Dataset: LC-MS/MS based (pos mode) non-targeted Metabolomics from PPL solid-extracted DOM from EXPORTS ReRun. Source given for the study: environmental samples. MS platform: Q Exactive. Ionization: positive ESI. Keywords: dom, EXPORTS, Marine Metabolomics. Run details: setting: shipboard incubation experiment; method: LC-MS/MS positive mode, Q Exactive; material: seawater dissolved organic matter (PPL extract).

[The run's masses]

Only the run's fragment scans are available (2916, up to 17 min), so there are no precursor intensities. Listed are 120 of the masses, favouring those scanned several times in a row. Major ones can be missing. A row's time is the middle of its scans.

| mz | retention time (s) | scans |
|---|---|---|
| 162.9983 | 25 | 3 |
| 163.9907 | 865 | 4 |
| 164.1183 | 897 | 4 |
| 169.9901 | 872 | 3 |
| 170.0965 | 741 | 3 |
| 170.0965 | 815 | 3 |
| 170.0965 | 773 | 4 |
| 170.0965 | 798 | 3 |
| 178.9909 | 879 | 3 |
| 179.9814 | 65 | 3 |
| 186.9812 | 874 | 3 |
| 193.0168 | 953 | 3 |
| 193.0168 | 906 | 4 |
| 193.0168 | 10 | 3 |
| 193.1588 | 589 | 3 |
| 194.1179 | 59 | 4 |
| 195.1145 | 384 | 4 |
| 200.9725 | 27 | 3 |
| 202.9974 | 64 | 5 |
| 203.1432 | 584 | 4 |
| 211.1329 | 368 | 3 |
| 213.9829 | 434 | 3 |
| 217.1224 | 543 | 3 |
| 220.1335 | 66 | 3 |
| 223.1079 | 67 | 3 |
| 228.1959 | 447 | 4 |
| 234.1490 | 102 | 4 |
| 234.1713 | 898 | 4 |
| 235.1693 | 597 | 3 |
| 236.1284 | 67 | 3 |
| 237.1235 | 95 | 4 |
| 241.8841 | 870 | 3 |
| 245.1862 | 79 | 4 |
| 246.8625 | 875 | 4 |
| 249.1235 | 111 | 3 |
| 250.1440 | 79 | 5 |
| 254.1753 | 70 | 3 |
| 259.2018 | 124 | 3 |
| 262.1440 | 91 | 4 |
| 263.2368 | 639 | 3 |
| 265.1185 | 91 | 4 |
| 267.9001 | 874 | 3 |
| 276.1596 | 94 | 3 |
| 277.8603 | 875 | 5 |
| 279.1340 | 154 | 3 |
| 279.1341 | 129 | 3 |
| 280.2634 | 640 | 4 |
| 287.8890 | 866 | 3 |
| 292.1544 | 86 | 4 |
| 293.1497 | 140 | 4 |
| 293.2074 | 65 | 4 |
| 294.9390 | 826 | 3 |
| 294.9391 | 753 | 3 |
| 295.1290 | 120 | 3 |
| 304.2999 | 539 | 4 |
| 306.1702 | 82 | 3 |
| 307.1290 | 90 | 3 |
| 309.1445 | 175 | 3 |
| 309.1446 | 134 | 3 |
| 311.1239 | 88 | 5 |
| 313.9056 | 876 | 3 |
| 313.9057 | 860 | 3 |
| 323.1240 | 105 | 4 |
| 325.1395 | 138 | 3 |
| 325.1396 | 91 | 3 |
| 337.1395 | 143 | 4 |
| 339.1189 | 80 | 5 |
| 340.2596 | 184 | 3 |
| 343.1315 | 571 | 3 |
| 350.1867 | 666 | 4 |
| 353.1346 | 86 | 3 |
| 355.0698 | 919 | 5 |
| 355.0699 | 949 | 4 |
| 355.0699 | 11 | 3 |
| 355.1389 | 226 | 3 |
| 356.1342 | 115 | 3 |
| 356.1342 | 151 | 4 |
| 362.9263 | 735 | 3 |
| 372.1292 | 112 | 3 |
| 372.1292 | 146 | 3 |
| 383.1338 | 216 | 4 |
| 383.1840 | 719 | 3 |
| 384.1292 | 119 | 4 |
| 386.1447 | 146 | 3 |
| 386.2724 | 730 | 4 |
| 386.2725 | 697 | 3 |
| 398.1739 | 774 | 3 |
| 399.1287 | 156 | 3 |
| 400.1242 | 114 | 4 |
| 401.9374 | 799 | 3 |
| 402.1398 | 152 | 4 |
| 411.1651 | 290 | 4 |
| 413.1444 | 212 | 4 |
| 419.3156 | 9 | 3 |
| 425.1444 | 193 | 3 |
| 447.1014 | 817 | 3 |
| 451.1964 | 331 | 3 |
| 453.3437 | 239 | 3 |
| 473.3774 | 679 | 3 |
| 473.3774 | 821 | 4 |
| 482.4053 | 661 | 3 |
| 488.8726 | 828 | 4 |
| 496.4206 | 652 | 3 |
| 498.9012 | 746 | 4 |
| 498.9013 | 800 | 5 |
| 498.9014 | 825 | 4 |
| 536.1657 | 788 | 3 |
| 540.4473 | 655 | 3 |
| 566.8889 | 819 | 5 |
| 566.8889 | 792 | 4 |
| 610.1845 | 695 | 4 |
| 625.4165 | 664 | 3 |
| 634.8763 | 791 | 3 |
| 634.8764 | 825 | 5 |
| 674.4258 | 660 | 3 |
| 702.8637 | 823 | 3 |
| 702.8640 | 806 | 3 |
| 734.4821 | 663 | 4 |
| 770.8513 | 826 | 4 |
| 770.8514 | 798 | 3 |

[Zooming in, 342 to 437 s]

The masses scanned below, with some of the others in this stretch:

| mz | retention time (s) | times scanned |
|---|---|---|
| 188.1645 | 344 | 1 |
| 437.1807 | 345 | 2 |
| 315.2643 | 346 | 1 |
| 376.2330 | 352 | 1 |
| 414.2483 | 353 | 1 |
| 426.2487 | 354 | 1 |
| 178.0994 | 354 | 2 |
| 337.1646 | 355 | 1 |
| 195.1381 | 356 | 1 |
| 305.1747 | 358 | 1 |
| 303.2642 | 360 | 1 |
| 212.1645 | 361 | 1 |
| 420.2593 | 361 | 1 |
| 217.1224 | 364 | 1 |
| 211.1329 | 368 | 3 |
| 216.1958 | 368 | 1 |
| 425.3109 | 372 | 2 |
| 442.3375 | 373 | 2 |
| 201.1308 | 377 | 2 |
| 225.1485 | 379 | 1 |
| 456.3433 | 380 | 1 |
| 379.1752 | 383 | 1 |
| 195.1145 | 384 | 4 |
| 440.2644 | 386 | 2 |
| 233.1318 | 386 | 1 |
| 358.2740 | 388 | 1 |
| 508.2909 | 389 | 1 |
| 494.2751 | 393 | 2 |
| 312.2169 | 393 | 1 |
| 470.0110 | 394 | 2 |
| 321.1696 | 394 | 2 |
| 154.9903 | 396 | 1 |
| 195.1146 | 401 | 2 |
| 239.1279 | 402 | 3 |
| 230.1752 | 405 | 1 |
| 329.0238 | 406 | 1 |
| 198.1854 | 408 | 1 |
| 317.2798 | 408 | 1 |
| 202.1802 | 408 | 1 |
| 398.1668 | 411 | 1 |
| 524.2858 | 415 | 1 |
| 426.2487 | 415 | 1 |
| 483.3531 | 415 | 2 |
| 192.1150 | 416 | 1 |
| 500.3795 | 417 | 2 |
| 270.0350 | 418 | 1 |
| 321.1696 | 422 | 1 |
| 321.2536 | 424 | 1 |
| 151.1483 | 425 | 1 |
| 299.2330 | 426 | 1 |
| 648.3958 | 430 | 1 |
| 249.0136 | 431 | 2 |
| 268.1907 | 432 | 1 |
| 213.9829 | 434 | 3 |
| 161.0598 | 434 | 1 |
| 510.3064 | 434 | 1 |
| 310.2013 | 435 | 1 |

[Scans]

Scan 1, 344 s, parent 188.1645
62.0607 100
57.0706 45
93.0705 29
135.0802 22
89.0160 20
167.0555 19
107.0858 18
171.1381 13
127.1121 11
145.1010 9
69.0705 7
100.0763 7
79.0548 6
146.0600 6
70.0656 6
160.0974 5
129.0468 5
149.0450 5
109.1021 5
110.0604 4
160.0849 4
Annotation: Ion formula probably C10H22NO2+. Another ion of the same compound would help confirm this. (p = 0.61).
Annotated peaks: 57.0706 = C4H9+ (C6H13NO2 lost); 62.0607 = C2H8NO+ (C8H14O lost); 69.0705 = C5H9+ (C5H13NO2 lost); 70.0656 = C4H8N+ (C6H14O2 lost); 79.0548 = C6H7+; 93.0705 = C7H9+; 100.0763 = C5H10NO+ (C5H12O lost); 107.0858 = C8H11+; 109.1021 = C8H13+; 127.1121 = C8H15O+ (C2H7NO lost); 171.1381 = C10H19O2+ (NH3 lost)

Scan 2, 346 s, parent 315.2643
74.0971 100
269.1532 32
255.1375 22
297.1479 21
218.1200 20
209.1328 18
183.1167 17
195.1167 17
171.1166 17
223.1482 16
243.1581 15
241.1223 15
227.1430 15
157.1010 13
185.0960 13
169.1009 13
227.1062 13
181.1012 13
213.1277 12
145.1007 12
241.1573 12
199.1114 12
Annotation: Low-mass fragments fit 74.0971 C4H12N+. Formula: undetermined. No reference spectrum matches.

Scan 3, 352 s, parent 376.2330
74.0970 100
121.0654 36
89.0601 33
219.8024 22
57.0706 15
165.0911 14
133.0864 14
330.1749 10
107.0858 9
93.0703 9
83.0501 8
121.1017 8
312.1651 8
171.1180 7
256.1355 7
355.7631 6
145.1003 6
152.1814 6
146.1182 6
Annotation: Ion formula probably C18H34NO7+. (p = 0.87).
Annotated peaks: 57.0706 = C4H9+; 83.0501 = C5H7O+; 89.0601 = C4H9O2+; 93.0703 = C7H9+; 107.0858 = C8H11+; 121.0654 = C8H9O+; 121.1017 = C9H13+; 133.0864 = C6H13O3+; 165.0911 = C10H13O2+; 171.1180 = C13H15+

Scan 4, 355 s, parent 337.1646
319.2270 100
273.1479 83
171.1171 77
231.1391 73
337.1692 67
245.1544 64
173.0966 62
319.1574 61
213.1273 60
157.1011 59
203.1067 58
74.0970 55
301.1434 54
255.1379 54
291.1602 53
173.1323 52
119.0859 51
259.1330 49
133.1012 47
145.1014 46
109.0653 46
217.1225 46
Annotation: Ion C18H25O6+, likely [M+H]+ of C18H24O6; structure open. (p = 0.94).
Annotated peaks: 109.0653 = C7H9O+; 119.0859 = C9H11+; 133.1012 = C10H13+; 145.1014 = C11H13+ (C7H12O6 lost); 157.1011 = C12H13+ (C6H12O6 lost); 171.1171 = C13H15+ (C5H10O6 lost); 173.0966 = C12H13O+ (C6H12O5 lost); 173.1323 = C13H17+ (C5H8O6 lost); 203.1067 = C13H15O2+ (C5H10O4 lost); 213.1273 = C15H17O+ (C3H8O5 lost); 217.1225 = C14H17O2+ (C4H8O4 lost); 231.1391 = C15H19O2+ (C3H6O4 lost); 245.1544 = C16H21O2+ (C2H4O4 lost); 255.1379 = C17H19O2+; 259.1330 = C16H19O3+ (C2H6O3 lost); 291.1602 = C17H23O4+ (CH2O2 lost); 301.1434 = C18H21O4+ (2 H2O lost); 337.1692 = C18H25O6+ precursor

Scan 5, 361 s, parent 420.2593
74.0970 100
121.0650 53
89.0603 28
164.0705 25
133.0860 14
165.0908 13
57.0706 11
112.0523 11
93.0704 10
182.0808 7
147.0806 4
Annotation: The ion is C20H38NO8+. (p = 0.97). Likely class: Phenol ethers. A better scan would help confirm this.
Annotated peaks: 57.0706 = C4H9+; 89.0603 = C4H9O2+; 93.0704 = C7H9+; 121.0650 = C8H9O+; 133.0860 = C6H13O3+; 147.0806 = C10H11O+; 164.0705 = C9H10NO2+; 165.0908 = C10H13O2+; 182.0808 = C9H12NO3+

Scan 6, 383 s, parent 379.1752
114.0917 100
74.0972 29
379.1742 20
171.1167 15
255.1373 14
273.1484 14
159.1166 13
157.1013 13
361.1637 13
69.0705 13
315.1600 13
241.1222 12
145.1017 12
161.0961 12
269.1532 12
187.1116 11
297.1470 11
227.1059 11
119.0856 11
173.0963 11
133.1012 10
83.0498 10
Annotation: Ion formula probably C20H27O7+.

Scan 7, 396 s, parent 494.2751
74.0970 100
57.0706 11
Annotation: Ion formula probably C26H40NO8+. A better scan would help confirm this. (p = 0.77).
Annotated peaks: 57.0706 = C4H9+; 74.0970 = C4H12N+

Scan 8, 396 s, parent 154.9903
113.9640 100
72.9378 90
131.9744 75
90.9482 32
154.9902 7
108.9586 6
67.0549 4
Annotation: Likely inorganic or metal-containing ion. (p = 0.80)

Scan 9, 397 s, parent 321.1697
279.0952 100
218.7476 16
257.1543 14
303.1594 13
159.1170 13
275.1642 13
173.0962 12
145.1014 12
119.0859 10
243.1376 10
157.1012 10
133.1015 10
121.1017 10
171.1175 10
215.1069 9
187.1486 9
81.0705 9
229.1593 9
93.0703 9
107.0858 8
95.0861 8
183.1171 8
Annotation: Ion C18H25O5+, likely [M+H]+ of C18H24O5; structure open.

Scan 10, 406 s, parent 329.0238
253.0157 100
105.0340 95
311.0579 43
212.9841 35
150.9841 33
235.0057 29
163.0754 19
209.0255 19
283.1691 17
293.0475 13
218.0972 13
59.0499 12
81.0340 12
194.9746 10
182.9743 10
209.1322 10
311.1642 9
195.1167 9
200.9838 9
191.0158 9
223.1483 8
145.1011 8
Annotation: Losses from the precursor: HCl to 293.0475. Low-mass fragments fit 81.0340 C5H5O+. Formula: undetermined. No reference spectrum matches.

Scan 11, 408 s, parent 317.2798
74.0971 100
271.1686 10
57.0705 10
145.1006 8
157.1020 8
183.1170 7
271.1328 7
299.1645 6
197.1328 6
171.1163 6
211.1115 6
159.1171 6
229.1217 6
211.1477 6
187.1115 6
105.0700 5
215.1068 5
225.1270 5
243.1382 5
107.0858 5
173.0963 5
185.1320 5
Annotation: Low-mass fragments fit 107.0858 C8H11+, 105.0700 C8H9+, 74.0971 C4H12N+, 57.0705 C4H9+. Tentative formulas, best first: C17H37N2O3+ 0.33. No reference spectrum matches.

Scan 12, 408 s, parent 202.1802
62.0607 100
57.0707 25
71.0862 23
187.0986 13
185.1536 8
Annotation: [M+H]+ of C11H23NO2, probably N-(2-hydroxyethyl)nonanamide, CCCCCCCCC(=O)NCCO. (p = 0.71). Likely class: Organonitrogen compounds.
Annotated peaks: 57.0707 = C4H9+ (C7H15NO2 lost); 62.0607 = C2H8NO+ (C9H16O lost); 71.0862 = C5H11+ (C6H13NO2 lost); 185.1536 = C11H21O2+ (NH3 lost)
Candidates for C11H23NO2 [M+H]+, with the chance of each: N-(2-hydroxyethyl)nonanamide, CCCCCCCCC(=O)NCCO (0.71); N-(2-hydroxyethyl)-7-methyloctanamide, CC(C)CCCCCC(=O)NCCO (0.08); none of these (0.21)

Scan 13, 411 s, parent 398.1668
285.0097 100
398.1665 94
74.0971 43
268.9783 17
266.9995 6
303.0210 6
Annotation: Likely siloxane background ion. (p = 0.95)

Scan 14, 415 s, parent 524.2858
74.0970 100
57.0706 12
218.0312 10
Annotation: Ion formula probably C27H42NO9+. A better scan would help confirm this. (p = 0.78).
Annotated peaks: 57.0706 = C4H9+; 74.0970 = C4H12N+

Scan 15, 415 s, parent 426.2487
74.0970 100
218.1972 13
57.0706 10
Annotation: Low-mass fragments fit 74.0970 C4H12N+. Tentative formulas, best first: C22H36NO7+ 0.40. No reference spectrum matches.

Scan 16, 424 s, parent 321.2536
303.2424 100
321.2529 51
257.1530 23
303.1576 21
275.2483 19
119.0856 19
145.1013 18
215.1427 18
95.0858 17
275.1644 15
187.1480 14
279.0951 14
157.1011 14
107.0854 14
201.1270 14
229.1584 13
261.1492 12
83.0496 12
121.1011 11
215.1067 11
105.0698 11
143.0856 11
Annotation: The ion is C19H33N2O2+.

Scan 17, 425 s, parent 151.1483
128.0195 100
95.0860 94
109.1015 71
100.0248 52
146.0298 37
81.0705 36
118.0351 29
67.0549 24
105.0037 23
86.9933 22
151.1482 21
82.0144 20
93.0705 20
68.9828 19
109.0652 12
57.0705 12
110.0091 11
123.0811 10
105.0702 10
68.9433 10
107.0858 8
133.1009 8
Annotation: The ion is C11H19+. Much of the strong signal is not assigned to this ion.

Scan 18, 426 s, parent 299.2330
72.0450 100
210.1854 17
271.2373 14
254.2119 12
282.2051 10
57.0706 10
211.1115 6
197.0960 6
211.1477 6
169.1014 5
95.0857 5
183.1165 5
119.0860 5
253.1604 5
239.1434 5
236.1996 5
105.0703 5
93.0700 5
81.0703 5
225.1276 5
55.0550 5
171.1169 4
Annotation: Ion formula probably C16H31N2O3+. (p = 0.77).
Annotated peaks: 55.0550 = C4H7+; 57.0706 = C4H9+; 72.0450 = C3H6NO+; 81.0703 = C6H9+; 93.0700 = C7H9+; 95.0857 = C7H11+; 105.0703 = C8H9+; 119.0860 = C9H11+; 171.1169 = C13H15+; 210.1854 = C13H24NO+ (C3H7NO2 lost); 254.2119 = C15H28NO2+ (CH3NO lost)

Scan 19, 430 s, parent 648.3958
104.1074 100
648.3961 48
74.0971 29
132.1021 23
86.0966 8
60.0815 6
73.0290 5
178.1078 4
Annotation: Tentative formulas, best first: C32H58NO12+ 0.81. If C32H58NO12+: fragments: 178.1078 C7H16NO4+, 73.0290 C3H5O2+. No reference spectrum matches.

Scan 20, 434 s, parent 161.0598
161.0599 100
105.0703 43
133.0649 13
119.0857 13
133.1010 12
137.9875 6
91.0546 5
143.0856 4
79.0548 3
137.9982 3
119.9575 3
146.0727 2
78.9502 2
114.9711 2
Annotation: The ion is C10H9O2+. A better scan would help confirm this. (p = 0.98).
Annotated peaks: 79.0548 = C6H7+ (C4H2O2 lost); 91.0546 = C7H7+ (C3H2O2 lost); 105.0703 = C8H9+ (C2O2 lost); 133.0649 = C9H9O+ (CO lost); 161.0599 = C10H9O2+ precursor

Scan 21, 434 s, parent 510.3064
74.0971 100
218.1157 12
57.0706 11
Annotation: Low-mass fragments fit 74.0971 C4H12N+. Tentative formulas, best first: C27H44NO8+ 0.49. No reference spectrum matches.

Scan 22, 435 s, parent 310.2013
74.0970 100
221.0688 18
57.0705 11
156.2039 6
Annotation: Ion C17H28NO4+, likely [M+H]+ of C17H27NO4; structure open. (p = 0.72).
Annotated peaks: 57.0705 = C4H9+; 74.0970 = C4H12N+

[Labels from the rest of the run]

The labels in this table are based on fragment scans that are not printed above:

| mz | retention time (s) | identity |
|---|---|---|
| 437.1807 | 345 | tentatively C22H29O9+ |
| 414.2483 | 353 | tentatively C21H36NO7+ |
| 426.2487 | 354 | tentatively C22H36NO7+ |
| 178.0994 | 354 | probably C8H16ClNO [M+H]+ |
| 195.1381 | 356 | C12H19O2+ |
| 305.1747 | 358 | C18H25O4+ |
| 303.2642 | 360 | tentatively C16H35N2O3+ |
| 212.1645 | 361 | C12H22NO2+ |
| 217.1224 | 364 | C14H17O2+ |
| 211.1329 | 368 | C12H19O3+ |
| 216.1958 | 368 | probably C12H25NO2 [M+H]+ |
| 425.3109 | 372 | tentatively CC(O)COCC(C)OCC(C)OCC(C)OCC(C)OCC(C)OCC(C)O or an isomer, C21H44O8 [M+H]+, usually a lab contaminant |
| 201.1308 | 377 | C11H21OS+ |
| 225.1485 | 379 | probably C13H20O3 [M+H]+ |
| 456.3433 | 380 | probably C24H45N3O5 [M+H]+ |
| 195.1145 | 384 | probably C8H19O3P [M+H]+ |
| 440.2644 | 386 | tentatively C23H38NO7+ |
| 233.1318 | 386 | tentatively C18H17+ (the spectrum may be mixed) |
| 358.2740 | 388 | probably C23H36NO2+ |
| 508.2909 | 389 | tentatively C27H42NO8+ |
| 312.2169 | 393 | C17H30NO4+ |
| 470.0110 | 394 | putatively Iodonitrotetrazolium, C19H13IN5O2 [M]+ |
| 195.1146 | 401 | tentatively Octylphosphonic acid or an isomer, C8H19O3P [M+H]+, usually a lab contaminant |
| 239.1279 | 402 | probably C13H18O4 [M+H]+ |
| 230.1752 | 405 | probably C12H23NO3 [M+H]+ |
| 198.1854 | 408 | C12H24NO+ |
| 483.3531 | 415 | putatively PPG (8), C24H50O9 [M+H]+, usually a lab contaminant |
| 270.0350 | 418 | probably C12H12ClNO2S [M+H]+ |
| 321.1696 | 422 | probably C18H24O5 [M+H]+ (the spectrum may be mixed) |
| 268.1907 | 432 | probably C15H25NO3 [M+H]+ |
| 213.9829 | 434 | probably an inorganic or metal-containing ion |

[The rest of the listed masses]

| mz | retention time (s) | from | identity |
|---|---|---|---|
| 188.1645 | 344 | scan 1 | tentatively C10H22NO2+ |
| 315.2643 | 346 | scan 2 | not assigned |
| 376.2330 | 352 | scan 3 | tentatively C18H34NO7+ |
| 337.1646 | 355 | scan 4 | probably C18H24O6 [M+H]+ |
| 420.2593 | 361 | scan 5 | probably C20H38NO8+ |
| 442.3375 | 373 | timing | probably [M+NH4]+ of the molecule that gives 425.3109 (tentatively CC(O)COCC(C)OCC(C)OCC(C)OCC(C)OCC(C)OCC(C)O or an isomer), usually a lab contaminant |
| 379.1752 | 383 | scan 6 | tentatively C20H27O7+ |
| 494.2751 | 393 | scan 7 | tentatively C26H40NO8+ |
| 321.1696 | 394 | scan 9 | probably C18H24O5 [M+H]+ |
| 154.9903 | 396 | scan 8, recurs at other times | probably an inorganic or metal-containing ion (perhaps background, or a peak's tail) |
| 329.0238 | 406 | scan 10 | not assigned |
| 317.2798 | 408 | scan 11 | not assigned |
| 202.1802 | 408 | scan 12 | likely N-(2-hydroxyethyl)nonanamide, C11H23NO2 [M+H]+ |
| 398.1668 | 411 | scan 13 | probably a siloxane background ion |
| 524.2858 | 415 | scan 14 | tentatively C27H42NO9+ |
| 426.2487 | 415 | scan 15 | not assigned |
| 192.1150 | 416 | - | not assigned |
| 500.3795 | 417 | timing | probably [M+NH4]+ of the molecule that gives 483.3531 (putatively PPG (8)), usually a lab contaminant |
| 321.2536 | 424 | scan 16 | probably C19H33N2O2+ |
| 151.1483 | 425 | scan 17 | probably C11H19+ (the spectrum may be mixed) |
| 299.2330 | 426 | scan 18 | tentatively C16H31N2O3+ |
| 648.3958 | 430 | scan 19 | not assigned |
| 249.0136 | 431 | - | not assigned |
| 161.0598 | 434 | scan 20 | probably C10H9O2+ |
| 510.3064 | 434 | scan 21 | not assigned |
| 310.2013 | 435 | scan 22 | probably C17H27NO4 [M+H]+ |

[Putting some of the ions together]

- At 372 s, 2 masses probably come from one molecule, tentatively CC(O)COCC(C)OCC(C)OCC(C)OCC(C)OCC(C)OCC(C)O or an isomer (C21H44O8), usually a lab contaminant: 425.3109 [M+H]+ and 442.3375 [M+NH4]+.
- At 415 s, 2 masses probably come from one molecule, putatively PPG (8) (C24H50O9), usually a lab contaminant: 483.3531 [M+H]+ and 500.3795 [M+NH4]+.